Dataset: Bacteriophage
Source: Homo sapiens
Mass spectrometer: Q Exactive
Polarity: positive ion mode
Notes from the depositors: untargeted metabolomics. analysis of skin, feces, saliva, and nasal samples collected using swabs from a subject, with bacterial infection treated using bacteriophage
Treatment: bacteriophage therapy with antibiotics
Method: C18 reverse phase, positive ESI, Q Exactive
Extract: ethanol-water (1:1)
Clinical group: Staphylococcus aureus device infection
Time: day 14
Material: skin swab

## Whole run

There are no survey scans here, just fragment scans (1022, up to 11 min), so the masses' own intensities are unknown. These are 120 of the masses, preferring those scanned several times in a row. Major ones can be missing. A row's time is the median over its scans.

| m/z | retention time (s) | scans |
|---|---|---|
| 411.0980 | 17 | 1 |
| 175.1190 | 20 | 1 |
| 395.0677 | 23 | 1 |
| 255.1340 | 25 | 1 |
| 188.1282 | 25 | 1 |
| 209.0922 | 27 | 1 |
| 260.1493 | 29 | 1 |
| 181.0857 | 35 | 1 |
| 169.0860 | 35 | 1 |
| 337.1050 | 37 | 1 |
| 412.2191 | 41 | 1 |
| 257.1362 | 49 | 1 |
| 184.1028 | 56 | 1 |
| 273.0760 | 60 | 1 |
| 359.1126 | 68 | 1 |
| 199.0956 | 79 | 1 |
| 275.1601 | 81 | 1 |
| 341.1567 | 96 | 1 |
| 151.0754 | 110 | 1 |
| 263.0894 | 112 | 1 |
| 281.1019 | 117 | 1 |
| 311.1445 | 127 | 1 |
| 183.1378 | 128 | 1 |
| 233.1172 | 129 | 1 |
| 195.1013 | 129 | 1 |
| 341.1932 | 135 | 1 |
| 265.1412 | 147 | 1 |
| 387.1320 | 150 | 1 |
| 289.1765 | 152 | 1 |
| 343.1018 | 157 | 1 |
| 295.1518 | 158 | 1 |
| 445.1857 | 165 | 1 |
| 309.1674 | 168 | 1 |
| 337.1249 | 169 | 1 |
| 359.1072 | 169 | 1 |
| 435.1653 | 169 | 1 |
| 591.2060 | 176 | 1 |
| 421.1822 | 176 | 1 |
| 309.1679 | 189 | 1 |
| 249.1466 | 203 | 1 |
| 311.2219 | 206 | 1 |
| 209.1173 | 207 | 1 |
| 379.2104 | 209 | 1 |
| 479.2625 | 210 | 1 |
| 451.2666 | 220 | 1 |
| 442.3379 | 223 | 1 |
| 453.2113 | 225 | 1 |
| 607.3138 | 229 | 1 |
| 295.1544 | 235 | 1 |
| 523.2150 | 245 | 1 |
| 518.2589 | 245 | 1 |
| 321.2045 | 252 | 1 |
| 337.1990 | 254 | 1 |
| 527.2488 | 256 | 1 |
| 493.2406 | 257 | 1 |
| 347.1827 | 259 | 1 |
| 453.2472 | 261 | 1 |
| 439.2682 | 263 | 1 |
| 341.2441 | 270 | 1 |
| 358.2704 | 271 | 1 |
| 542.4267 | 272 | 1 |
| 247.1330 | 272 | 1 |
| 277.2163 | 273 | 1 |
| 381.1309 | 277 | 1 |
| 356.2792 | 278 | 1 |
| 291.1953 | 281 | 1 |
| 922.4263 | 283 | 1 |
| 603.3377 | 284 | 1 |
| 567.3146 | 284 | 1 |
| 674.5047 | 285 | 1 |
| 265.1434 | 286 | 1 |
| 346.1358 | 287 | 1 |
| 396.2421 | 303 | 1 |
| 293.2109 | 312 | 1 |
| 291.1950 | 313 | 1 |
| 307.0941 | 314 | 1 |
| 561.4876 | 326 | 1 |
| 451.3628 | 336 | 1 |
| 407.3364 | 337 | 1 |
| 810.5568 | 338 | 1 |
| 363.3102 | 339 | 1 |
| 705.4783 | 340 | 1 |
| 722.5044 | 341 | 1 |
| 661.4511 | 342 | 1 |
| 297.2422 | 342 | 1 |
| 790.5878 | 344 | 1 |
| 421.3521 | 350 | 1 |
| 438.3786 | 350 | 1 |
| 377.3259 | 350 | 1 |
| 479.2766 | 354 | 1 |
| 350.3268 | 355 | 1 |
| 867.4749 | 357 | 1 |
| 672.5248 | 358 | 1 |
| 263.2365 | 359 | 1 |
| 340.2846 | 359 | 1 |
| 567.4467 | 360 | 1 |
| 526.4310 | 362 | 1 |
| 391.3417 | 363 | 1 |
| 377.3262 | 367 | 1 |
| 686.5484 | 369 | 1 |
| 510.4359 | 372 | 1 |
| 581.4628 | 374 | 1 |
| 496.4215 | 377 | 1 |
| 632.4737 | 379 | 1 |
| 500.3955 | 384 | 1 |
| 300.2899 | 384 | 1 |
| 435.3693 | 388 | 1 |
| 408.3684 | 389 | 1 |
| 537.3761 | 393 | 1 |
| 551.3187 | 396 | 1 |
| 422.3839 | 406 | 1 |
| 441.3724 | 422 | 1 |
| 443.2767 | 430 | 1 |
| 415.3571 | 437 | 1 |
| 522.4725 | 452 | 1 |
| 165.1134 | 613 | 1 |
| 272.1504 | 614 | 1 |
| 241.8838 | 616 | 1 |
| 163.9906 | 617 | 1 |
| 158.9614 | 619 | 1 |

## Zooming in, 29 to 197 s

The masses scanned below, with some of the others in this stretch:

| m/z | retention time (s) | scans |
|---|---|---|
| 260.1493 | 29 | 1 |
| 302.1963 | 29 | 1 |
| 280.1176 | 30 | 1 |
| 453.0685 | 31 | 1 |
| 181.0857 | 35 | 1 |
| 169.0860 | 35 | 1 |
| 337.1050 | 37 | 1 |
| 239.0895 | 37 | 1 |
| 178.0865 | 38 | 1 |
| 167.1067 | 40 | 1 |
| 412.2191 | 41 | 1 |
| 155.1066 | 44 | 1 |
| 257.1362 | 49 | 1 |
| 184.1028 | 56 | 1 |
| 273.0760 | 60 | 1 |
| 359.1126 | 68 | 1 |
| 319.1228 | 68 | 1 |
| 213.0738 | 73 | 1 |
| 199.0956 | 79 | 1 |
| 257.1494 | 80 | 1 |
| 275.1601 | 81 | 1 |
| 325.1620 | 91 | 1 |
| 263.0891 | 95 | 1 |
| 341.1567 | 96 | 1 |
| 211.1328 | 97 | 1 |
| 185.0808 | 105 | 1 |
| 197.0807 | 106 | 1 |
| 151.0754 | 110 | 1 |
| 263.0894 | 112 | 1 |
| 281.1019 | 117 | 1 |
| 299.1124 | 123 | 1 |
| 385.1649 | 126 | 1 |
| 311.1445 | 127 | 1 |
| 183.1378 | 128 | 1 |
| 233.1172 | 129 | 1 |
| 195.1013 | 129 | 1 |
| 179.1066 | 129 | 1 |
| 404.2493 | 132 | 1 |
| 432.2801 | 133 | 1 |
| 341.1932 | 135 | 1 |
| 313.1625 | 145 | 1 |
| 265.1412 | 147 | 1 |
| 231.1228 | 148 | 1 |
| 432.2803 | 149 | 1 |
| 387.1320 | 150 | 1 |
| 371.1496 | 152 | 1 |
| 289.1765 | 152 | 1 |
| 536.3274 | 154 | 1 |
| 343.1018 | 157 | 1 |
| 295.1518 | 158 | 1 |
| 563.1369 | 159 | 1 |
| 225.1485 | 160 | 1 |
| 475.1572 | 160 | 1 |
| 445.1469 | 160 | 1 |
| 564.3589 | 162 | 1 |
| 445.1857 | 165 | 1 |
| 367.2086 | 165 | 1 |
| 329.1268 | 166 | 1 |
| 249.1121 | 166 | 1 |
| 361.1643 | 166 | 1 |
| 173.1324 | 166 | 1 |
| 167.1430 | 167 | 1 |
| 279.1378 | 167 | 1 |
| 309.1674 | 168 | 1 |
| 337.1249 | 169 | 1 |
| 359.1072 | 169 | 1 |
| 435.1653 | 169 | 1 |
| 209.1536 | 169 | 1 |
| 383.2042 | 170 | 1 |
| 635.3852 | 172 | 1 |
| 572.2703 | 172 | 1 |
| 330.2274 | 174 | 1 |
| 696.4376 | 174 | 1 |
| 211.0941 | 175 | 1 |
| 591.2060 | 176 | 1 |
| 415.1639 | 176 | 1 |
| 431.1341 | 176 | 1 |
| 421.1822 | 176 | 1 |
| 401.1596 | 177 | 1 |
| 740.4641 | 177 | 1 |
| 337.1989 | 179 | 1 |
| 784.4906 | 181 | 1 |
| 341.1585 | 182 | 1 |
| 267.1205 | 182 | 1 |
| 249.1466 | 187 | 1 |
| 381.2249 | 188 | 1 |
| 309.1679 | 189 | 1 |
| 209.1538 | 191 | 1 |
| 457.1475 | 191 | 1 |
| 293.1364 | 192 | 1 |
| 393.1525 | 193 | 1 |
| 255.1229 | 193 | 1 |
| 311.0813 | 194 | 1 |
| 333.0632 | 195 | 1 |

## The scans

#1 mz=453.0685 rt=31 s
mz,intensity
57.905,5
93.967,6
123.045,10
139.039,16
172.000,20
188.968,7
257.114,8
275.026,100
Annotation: Fragments with one fitting formula: 139.039 C7H7O3+, 123.045 C7H7O2+.

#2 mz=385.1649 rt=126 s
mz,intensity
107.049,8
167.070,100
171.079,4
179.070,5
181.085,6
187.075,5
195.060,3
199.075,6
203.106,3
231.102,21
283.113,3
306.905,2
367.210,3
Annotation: Ion C22H25O6+, likely [M+H]+ of C22H24O6; structure open. Confidence 0.76.
Assigned peaks: 107.049 C7H7O+; 167.070 C9H11O3+; 179.070 C10H11O3+; 181.085 C10H13O3+; 187.075 C12H11O2+; 199.075 C13H11O2+; 231.102 C14H15O3+

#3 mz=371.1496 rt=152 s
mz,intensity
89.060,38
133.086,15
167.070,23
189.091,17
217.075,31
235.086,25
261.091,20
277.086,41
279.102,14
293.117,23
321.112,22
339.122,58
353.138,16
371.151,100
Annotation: Ion C21H23O6+, likely [M+H]+ of C21H22O6; structure open. Confidence 0.76.
Assigned peaks: 167.070 C9H11O3+; 189.091 C12H13O2+; 261.091 C18H13O2+; 277.086 C18H13O3+; 279.102 C18H15O3+ (C3H8O3 lost); 293.117 C19H17O3+ (C2H6O3 lost); 321.112 C20H17O4+; 339.122 C20H19O5+ (CH4O lost); 353.138 C21H21O5+ (H2O lost); 371.151 precursor

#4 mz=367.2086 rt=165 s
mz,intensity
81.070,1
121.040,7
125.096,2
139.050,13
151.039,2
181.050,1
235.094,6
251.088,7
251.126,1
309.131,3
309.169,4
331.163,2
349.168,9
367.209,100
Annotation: Best ion formula, uncertain: C18H32NaO6+. A better scan would help confirm this.

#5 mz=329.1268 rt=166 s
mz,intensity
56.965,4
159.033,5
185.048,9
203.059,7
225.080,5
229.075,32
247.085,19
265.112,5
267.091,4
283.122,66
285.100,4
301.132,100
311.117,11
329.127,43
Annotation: Likely metal adduct ion. Confidence 0.79.

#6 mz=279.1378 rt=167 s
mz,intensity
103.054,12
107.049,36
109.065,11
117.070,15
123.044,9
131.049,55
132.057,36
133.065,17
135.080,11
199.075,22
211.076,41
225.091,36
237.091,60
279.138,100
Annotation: Ion C19H19O2+, likely [M+H]+ of C19H18O2; structure open. Confidence 0.79.
Assigned peaks: 103.054 C8H7+; 107.049 C7H7O+; 109.065 C7H9O+; 117.070 C9H9+; 123.044 C7H7O2+; 131.049 C9H7O+; 132.057 C9H8O+•; 133.065 C9H9O+; 135.080 C9H11O+; 199.075 C13H11O2+ (C6H8 lost); 211.076 C14H11O2+ (C5H8 lost); 225.091 C15H13O2+ (C4H6 lost); 237.091 C16H13O2+ (C3H6 lost); 279.138 precursor
Ranked candidates: Oc1ccc2cc1Oc1ccc(cc1)CCC=CC=CC2 as [M+H]+ (0.26); Oc1ccc2cc1Oc1ccc(cc1)CCC=CC(O)CC2 as [M+H-H2O]+ (0.04); other (0.70)

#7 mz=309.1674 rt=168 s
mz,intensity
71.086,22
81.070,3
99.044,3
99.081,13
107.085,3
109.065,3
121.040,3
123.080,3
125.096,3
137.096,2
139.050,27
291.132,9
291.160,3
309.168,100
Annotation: Best ion formula, uncertain: C15H26NaO5+. This ion alone may not settle the call. Confidence 0.60.
Assigned peaks: 71.086 C5H11+; 81.070 C6H9+; 99.044 C5H7O2+; 99.081 C6H11O+; 107.085 C8H11+; 109.065 C7H9O+; 123.080 C8H11O+; 125.096 C8H13O+; 137.096 C9H13O+; 309.168 precursor

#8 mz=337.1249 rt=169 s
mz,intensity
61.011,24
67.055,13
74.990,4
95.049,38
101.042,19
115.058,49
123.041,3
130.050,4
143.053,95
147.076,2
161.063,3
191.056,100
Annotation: Ion C13H25N2O4S2+, likely [M+H]+ of C13H24N2O4S2; structure open. Confidence 0.77. Likely class: Carboxylic acids and derivatives. This ion alone may not settle the call.
Assigned peaks: 61.011 C2H5S+; 67.055 C5H7+; 74.990 C2H3OS+; 95.049 C6H7O+; 101.042 C5H9S+; 115.058 C6H11S+; 143.053 C7H11OS+; 191.056 C8H15OS2+

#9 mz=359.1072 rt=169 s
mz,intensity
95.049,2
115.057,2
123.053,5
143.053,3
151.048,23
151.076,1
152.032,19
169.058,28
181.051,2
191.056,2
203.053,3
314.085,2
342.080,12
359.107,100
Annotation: Elutes with scan 8, and together they fit one molecule, C13H24N2O4S2, as [M+H]+ there and [M+Na]+ here. That would make the ion C13H24N2NaO4S2+.
Assigned peaks: 95.049 C6H7O+; 115.057 C6H11S+; 123.053 C4H8N2NaO+; 143.053 C7H11OS+; 151.048 C5H8N2NaO2+; 151.076 C9H11O2+; 152.032 C5H7NNaO3+; 169.058 C5H10N2NaO3+; 181.051 C9H9O4+; 191.056 C8H15OS2+; 314.085 C12H21NNaO3S2+ (CH3NO lost); 342.080 C13H21NNaO4S2+ (NH3 lost); 359.107 precursor

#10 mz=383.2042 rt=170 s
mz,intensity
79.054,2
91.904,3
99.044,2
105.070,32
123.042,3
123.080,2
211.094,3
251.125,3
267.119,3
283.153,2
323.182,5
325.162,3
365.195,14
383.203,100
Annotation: Best ion formula, uncertain: C18H32NaO7+. Confidence 0.54.
Assigned peaks: 79.054 C6H7+; 99.044 C5H7O2+; 105.070 C8H9+; 123.042 C5H8NaO2+; 123.080 C8H11O+; 211.094 C9H16NaO4+; 251.125 C12H20NaO4+; 323.182 C16H28NaO5+ (C2H4O2 lost); 325.162 C15H26NaO6+ (C3H6O lost); 383.203 precursor

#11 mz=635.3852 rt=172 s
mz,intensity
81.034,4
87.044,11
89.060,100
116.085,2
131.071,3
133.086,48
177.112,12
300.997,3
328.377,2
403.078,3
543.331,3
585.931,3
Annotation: [M+H]+ of C28H58O15, probably HO-PEG14-OH, OCCOCCOCCOCCOCCOCCOCCOCCOCCOCCOCCOCCOCCOCCO. Confidence 0.82. Likely class: Organooxygen compounds.
Assigned peaks: 87.044 C4H7O2+; 89.060 C4H9O2+ from *CCOCCO; 133.086 C6H13O3+ from *CCOCCOCCO; 177.112 C8H17O4+ from *CCOCCOCCOCCO
Ranked candidates for C28H58O15 [M+H]+: HO-PEG14-OH, OCCOCCOCCOCCOCCOCCOCCOCCOCCOCCOCCOCCOCCOCCO (0.82); other (0.18)

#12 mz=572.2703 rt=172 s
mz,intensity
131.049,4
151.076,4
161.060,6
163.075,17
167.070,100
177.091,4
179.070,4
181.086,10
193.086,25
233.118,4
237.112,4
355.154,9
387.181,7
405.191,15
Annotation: Tentatively Ssioriside, COc1cc(CC(CO)C(COC2OCC(O)C(O)C2O)Cc2cc(OC)c(O)c(OC)c2)cc(OC)c1O or a related isomer (C27H38O12, [M+NH4]+). Confidence 0.69. Likely class: Lignan glycosides.
Assigned peaks: 131.049 C9H7O+; 151.076 C9H11O2+; 161.060 C10H9O2+; 163.075 C10H11O2+; 167.070 C9H11O3+; 179.070 C10H11O3+; 181.086 C10H13O3+; 193.086 C11H13O3+; 233.118 C14H17O3+; 237.112 C13H17O4+; 405.191 C22H29O7+

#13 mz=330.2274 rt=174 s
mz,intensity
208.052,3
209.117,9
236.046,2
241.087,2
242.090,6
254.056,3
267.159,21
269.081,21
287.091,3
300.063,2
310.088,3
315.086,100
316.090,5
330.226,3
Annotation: Ion formula C17H32NO5+; adduct and structure open. A better scan would help confirm this. Some main peaks are unassigned, so the spectrum may be mixed.

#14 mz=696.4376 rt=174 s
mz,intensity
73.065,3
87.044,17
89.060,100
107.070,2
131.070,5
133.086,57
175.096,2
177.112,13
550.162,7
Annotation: [M+NH4]+ of C30H62O16, probably HO-PEG15-OH, OCCOCCOCCOCCOCCOCCOCCOCCOCCOCCOCCOCCOCCOCCOCCO. Confidence 0.89. Likely class: Organooxygen compounds.
Assigned peaks: 87.044 C4H7O2+; 89.060 C4H9O2+ from *CCOCCO; 131.070 C6H11O3+; 133.086 C6H13O3+ from *CCOCCOCCO; 177.112 C8H17O4+ from *CCOCCOCCOCCO
Ranked candidates for C30H62O16 [M+NH4]+: HO-PEG15-OH, OCCOCCOCCOCCOCCOCCOCCOCCOCCOCCOCCOCCOCCOCCOCCO (0.89); other (0.11)

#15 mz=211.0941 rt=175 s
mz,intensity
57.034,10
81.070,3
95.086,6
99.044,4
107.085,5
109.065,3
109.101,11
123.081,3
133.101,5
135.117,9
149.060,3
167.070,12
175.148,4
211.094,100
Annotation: Ion C9H16NaO4+, likely [M+Na]+ of C9H16O4; structure open. Confidence 0.81.
Assigned peaks: 57.034 C3H5O+; 81.070 C6H9+; 95.086 C7H11+; 99.044 C5H7O2+; 107.085 C8H11+; 109.065 C7H9O+; 109.101 C8H13+; 123.081 C8H11O+; 211.094 precursor
Ranked candidates for C9H16O4 [M+Na]+: Azelaic acid, O=C(O)CCCCCCCC(=O)O (0.11); 4,6-dihydroxy-3,5,7-trimethyloxepan-2-one, CC1OC(=O)C(C)C(O)C(C)C1O (0.04); other (0.85)

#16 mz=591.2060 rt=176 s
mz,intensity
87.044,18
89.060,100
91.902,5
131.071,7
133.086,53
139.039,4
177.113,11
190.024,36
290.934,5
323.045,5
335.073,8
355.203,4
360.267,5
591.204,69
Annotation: Tentatively COc1cc(C(=O)OCC2OC(OCC(CO)Oc3ccc(CCCO)cc3OC)C(O)C(O)C2O)ccc1O or a related isomer (C27H36O13, [M+Na]+). Confidence 0.54.
Assigned peaks: 87.044 C4H7O2+; 89.060 C4H9O2+; 131.071 C6H11O3+; 133.086 C6H13O3+; 139.039 C7H7O3+; 177.113 C8H17O4+; 190.024 C8H7NaO4+•; 335.073 C14H16NaO8+; 355.203 C24H28NaO+; 591.204 precursor

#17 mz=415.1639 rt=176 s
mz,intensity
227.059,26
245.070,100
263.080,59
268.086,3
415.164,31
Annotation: Unassigned.

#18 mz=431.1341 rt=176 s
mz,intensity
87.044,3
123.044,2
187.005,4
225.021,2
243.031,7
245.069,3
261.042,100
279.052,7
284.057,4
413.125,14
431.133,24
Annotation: Mass differences fit H2O to 413.125.

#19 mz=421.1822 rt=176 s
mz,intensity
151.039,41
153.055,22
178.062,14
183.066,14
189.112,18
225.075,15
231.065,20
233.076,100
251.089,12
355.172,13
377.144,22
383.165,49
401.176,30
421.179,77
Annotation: Mass differences fit HF to 401.176. Fragments with one fitting formula: 153.055 C8H9O3+.

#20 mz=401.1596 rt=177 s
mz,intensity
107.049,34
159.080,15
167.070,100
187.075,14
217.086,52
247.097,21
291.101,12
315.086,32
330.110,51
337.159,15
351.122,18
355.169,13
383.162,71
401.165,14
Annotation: [M+H-H2O]+ of C22H26O8, probably syringaresinol, COc1cc(C2OCC3C(c4cc(OC)c(O)c(OC)c4)OCC23)cc(OC)c1O. Confidence 0.84.
Assigned peaks: 107.049 C7H7O+; 159.080 C11H11O+; 167.070 C9H11O3+; 187.075 C12H11O2+; 217.086 C13H13O3+; 247.097 C14H15O4+; 315.086 C17H15O6+ (C5H10O lost); 330.110 C18H18O6+•; 351.122 C21H19O5+
Ranked candidates for C22H26O8 [M+H-H2O]+: syringaresinol, COc1cc(C2OCC3C(c4cc(OC)c(O)c(OC)c4)OCC23)cc(OC)c1O (0.84); other (0.16)

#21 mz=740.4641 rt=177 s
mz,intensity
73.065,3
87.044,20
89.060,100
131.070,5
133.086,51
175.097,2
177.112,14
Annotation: [M+NH4]+ of C32H66O17, probably HO-PEG16-OH, OCCOCCOCCOCCOCCOCCOCCOCCOCCOCCOCCOCCOCCOCCOCCOCCO. Confidence 0.84. Likely class: Organooxygen compounds.
Assigned peaks: 87.044 C4H7O2+; 89.060 C4H9O2+ from *CCOCCO; 131.070 C6H11O3+; 133.086 C6H13O3+ from *CCOCCOCCO; 177.112 C8H17O4+ from *CCOCCOCCOCCO
Ranked candidates for C32H66O17 [M+NH4]+: HO-PEG16-OH, OCCOCCOCCOCCOCCOCCOCCOCCOCCOCCOCCOCCOCCOCCOCCOCCO (0.84); other (0.16)

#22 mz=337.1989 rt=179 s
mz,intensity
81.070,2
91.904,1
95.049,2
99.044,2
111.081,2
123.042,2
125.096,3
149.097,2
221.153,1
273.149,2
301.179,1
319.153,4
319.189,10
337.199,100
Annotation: Best ion formula, uncertain: C17H30NaO5+. A better scan would help confirm this. Confidence 0.73.
Assigned peaks: 81.070 C6H9+; 95.049 C6H7O+; 99.044 C5H7O2+; 111.081 C7H11O+; 123.042 C5H8NaO2+; 125.096 C8H13O+; 149.097 C10H13O+; 221.153 C14H21O2+; 319.189 C17H28NaO4+ (H2O lost); 337.199 precursor

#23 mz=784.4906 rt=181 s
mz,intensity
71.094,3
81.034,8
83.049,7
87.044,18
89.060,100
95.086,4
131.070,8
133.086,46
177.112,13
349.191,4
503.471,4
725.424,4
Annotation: [M+NH4]+ of C34H70O18, probably HO-PEG17-OH, OCCOCCOCCOCCOCCOCCOCCOCCOCCOCCOCCOCCOCCOCCOCCOCCOCCO. Confidence 0.86. Likely class: Organooxygen compounds.
Assigned peaks: 81.034 C5H5O+; 83.049 C5H7O+; 87.044 C4H7O2+; 89.060 C4H9O2+ from *CCOCCO; 131.070 C6H11O3+; 133.086 C6H13O3+ from *CCOCCOCCO; 177.112 C8H17O4+ from *CCOCCOCCOCCO
Ranked candidates for C34H70O18 [M+NH4]+: HO-PEG17-OH, OCCOCCOCCOCCOCCOCCOCCOCCOCCOCCOCCOCCOCCOCCOCCOCCOCCO (0.86); other (0.14)

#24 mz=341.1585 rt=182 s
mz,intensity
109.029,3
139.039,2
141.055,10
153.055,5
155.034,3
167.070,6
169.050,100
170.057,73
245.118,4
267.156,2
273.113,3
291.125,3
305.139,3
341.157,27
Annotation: Best ion formula, uncertain: C17H25O7+. This ion alone may not settle the call. Confidence 0.60.
Assigned peaks: 141.055 C7H9O3+; 153.055 C8H9O3+; 167.070 C9H11O3+; 169.050 C8H9O4+; 170.057 C8H10O4+•; 245.118 C15H17O3+; 341.157 precursor

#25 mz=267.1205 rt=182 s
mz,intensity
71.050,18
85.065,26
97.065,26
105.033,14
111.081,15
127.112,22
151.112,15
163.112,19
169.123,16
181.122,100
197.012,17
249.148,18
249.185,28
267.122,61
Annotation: Ion C12H20NaO5+, likely [M+Na]+ of C12H20O5; structure open. A better scan would help confirm this. Confidence 0.81.
Assigned peaks: 71.050 C4H7O+; 85.065 C5H9O+; 97.065 C6H9O+; 105.033 C7H5O+; 111.081 C7H11O+; 127.112 C8H15O+; 151.112 C10H15O+; 163.112 C11H15O+; 169.123 C10H17O2+ (C2H3NaO3 lost); 181.122 C11H17O2+ (CH3NaO3 lost); 267.122 precursor

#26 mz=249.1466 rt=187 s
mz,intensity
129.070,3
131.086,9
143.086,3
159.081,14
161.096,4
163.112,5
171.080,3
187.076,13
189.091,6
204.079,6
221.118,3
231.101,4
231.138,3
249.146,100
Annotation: Fragments with one fitting formula: 163.112 C11H15O+, 131.086 C10H11+.

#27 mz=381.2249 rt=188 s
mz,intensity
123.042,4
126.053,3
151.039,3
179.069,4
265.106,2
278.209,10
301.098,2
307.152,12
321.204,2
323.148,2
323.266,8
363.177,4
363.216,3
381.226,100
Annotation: Best ion formula, uncertain: C19H34NaO6+. Confidence 0.77.
Assigned peaks: 123.042 C5H8NaO2+; 151.039 C8H7O3+; 179.069 C8H12NaO3+; 307.152 C15H24NaO5+ (C4H10O lost); 321.204 C17H30NaO4+ (C2H4O2 lost); 381.226 precursor

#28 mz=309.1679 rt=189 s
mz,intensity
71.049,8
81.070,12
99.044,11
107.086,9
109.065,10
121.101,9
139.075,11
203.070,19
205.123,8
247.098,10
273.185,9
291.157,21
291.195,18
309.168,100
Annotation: Mass differences fit H2O to 291.157. Fragments with one fitting formula: 121.101 C9H13+, 109.065 C7H9O+, 107.086 C8H11+, 99.044 C5H7O2+, 81.070 C6H9+, 71.049 C4H7O+.

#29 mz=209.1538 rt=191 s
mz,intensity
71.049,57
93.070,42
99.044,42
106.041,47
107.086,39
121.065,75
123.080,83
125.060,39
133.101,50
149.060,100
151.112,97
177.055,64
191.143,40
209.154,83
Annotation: Ion formula C13H21O2+; adduct and structure open. Confidence 1.00.
Assigned peaks: 71.049 C4H7O+; 93.070 C7H9+; 99.044 C5H7O2+; 106.041 C7H6O+•; 107.086 C8H11+; 121.065 C8H9O+ (C5H12O lost); 123.080 C8H11O+ (C5H10O lost); 125.060 C7H9O2+ (C6H12 lost); 133.101 C10H13+ (C3H8O2 lost); 151.112 C10H15O+ (C3H6O lost); 191.143 C13H19O+ (H2O lost); 209.154 precursor

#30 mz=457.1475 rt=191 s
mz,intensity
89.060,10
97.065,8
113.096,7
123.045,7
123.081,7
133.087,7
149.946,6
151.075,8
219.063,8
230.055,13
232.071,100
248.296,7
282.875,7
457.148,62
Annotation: Best ion formula, uncertain: C22H26NaO9+. Confidence 0.68.
Assigned peaks: 89.060 C4H9O2+; 97.065 C6H9O+; 113.096 C7H13O+; 123.045 C7H7O2+; 123.081 C8H11O+; 151.075 C9H11O2+; 219.063 C10H12NaO4+; 230.055 C11H11NaO4+•; 232.071 C11H13NaO4+•; 457.148 precursor

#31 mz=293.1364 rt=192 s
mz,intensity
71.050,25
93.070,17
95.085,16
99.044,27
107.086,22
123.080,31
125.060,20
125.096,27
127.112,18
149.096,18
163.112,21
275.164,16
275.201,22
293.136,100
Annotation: Fragments with one fitting formula: 163.112 C11H15O+, 149.096 C10H13O+, 127.112 C8H15O+, 125.096 C8H13O+, 125.060 C7H9O2+, 123.080 C8H11O+, 107.086 C8H11+, 99.044 C5H7O2+, 95.085 C7H11+, 93.070 C7H9+, 71.050 C4H7O+.

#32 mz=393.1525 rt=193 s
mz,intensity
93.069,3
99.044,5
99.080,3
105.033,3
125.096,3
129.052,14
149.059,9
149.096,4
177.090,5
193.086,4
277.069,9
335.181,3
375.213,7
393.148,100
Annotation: Fragments with one fitting formula: 149.096 C10H13O+, 125.096 C8H13O+, 105.033 C7H5O+, 99.080 C6H11O+, 93.069 C7H9+.

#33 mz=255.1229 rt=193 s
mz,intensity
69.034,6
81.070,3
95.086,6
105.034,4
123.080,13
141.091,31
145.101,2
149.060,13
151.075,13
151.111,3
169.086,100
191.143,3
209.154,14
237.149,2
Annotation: Ion C13H19O5+, likely [M+H]+ of C13H18O5; structure open. Confidence 0.86.
Assigned peaks: 69.034 C4H5O+; 95.086 C7H11+; 123.080 C8H11O+; 141.091 C8H13O2+; 149.060 C9H9O2+; 151.075 C9H11O2+; 169.086 C9H13O3+ (C4H6O2 lost)

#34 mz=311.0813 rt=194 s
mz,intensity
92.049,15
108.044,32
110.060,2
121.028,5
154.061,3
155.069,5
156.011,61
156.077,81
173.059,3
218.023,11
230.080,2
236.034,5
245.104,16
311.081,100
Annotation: C12H14N4O4S, seen as [M+H]+. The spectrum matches Sulfadimethoxine, c1(N)ccc(S(=O)(=O)Nc2cc(OC)nc(OC)n2)cc1 (MSI level 2). The spectrum does not separate it from Sulfadoxine (COc1ncnc(NS(=O)(=O)c2ccc(N)cc2)c1OC). (Benzenoids > Benzene and substituted derivatives).
Assigned peaks: 92.049 C6H6N+; 108.044 C6H6NO+; 110.060 C6H8NO+; 154.061 C6H8N3O2+; 156.011 C6H6NO2S+; 156.077 C6H10N3O2+; 218.023 C6H8N3O4S+ (C6H7N lost); 245.104 C12H13N4O2+ (H2O2S lost); 311.081 precursor

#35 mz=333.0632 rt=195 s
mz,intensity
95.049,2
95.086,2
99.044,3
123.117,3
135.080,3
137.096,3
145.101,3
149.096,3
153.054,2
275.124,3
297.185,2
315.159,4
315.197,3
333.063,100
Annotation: Comes out with scan 34, and together they fit one molecule, C12H14N4O4S, as [M+H]+ there and [M+Na]+ here. The ion is then C12H14N4NaO4S+.
Assigned peaks: 95.049 C6H7O+; 95.086 C7H11+; 99.044 C5H7O2+; 135.080 C9H11O+; 137.096 C9H13O+; 149.096 C10H13O+; 153.054 C8H9O3+; 333.063 precursor

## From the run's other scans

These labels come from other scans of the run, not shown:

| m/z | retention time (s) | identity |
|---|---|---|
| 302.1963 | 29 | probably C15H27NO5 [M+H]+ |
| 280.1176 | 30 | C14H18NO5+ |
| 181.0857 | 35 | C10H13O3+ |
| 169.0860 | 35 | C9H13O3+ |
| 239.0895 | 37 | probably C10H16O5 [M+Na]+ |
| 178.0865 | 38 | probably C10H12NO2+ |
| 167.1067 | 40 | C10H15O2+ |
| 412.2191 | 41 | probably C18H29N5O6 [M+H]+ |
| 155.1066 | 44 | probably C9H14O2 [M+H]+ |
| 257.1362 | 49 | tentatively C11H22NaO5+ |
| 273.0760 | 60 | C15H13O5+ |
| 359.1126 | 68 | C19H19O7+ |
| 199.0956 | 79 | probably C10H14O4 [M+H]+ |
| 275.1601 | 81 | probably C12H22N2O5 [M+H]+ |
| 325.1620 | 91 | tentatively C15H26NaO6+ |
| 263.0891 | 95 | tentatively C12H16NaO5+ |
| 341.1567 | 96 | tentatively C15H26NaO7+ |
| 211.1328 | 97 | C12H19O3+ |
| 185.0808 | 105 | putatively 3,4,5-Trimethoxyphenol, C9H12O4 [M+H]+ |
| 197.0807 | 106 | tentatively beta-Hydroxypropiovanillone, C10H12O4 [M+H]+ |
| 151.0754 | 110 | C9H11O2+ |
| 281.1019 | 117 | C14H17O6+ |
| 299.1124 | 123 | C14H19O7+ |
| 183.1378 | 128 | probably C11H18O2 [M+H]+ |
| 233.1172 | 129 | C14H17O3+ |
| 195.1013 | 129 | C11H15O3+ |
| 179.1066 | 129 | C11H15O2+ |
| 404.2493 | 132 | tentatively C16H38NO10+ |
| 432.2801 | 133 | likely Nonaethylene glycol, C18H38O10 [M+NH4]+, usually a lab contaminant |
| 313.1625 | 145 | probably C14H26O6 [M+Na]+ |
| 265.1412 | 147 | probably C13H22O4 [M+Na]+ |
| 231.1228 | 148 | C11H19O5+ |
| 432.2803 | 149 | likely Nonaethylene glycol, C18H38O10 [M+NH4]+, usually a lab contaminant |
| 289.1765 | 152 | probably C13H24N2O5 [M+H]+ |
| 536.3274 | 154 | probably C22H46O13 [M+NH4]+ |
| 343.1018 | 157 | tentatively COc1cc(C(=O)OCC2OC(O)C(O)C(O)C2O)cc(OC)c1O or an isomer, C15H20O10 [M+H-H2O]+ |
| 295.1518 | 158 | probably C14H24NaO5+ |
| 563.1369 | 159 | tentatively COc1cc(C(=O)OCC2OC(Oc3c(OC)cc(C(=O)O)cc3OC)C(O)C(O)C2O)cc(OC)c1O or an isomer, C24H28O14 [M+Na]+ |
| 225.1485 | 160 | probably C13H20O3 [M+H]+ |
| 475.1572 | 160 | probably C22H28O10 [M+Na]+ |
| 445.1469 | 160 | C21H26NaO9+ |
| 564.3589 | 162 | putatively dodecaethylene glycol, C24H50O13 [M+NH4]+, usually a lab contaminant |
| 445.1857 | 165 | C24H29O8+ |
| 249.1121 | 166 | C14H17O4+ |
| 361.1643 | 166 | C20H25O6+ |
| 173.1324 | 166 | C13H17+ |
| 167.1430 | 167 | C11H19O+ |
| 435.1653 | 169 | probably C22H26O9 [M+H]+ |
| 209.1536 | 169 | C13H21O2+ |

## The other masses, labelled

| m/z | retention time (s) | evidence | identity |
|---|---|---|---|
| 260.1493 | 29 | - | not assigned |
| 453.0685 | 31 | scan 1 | not assigned |
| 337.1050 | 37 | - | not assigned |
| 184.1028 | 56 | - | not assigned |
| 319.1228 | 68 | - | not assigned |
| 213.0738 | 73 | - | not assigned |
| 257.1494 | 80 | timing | probably [M+H-H2O]+ of the molecule that gives 275.1601 (C12H22N2O5) |
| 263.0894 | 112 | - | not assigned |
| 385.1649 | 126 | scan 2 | probably C22H24O6 [M+H]+ |
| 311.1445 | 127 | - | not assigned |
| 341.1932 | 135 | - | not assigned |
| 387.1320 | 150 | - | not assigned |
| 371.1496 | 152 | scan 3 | probably C21H22O6 [M+H]+ |
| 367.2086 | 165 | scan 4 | tentatively C18H32NaO6+ |
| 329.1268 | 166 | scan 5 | probably a metal adduct ion |
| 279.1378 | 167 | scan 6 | probably C19H18O2 [M+H]+ |
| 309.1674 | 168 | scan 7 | tentatively C15H26NaO5+ |
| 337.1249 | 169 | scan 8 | probably C13H24N2O4S2 [M+H]+ |
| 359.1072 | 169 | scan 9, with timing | probably [M+Na]+ of the molecule that gives 337.1249 (C13H24N2O4S2) |
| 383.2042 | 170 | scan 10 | tentatively C18H32NaO7+ |
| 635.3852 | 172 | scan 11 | likely HO-PEG14-OH, C28H58O15 [M+H]+, usually a lab contaminant |
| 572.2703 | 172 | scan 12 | tentatively Ssioriside or an isomer, C27H38O12 [M+NH4]+ |
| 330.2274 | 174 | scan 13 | probably C17H32NO5+ (the spectrum may be mixed) |
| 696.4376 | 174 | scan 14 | likely HO-PEG15-OH, C30H62O16 [M+NH4]+, usually a lab contaminant |
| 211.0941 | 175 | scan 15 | probably C9H16O4 [M+Na]+ |
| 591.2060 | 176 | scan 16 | tentatively COc1cc(C(=O)OCC2OC(OCC(CO)Oc3ccc(CCCO)cc3OC)C(O)C(O)C2O)ccc1O or an isomer, C27H36O13 [M+Na]+ |
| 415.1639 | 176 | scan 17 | not assigned |
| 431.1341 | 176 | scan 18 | not assigned |
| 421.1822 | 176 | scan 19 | not assigned |
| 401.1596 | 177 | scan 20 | likely syringaresinol, C22H26O8 [M+H-H2O]+ |
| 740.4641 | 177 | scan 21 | likely HO-PEG16-OH, C32H66O17 [M+NH4]+, usually a lab contaminant |
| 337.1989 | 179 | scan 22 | tentatively C17H30NaO5+ |
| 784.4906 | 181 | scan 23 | likely HO-PEG17-OH, C34H70O18 [M+NH4]+, usually a lab contaminant |
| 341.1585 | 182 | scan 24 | tentatively C17H25O7+ |
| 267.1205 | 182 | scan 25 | probably C12H20O5 [M+Na]+ |
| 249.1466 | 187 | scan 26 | not assigned |
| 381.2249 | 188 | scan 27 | tentatively C19H34NaO6+ |
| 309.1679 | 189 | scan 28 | not assigned |
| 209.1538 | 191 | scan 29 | C13H21O2+ |
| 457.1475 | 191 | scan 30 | tentatively C22H26NaO9+ |
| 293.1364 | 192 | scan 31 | not assigned |
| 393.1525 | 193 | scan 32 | not assigned |
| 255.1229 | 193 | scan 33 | probably C13H18O5 [M+H]+ |
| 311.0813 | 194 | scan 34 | putatively Sulfadimethoxine or an isomer, C12H14N4O4S [M+H]+, often an added standard |
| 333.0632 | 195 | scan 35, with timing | probably [M+Na]+ of the molecule that gives 311.0813 (putatively Sulfadimethoxine or an isomer), often an added standard |

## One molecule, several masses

- At 81 s, 2 masses probably come from one molecule, C12H22N2O5: 275.1601 [M+H]+ and 257.1494 [M+H-H2O]+.
- At 169 s, 2 masses probably come from one molecule, C13H24N2O4S2: 337.1249 [M+H]+ and 359.1072 [M+Na]+.
- At 194 s, 2 masses probably come from one molecule, putatively Sulfadimethoxine or an isomer (C12H14N4O4S), often an added standard: 311.0813 [M+H]+ and 333.0632 [M+Na]+.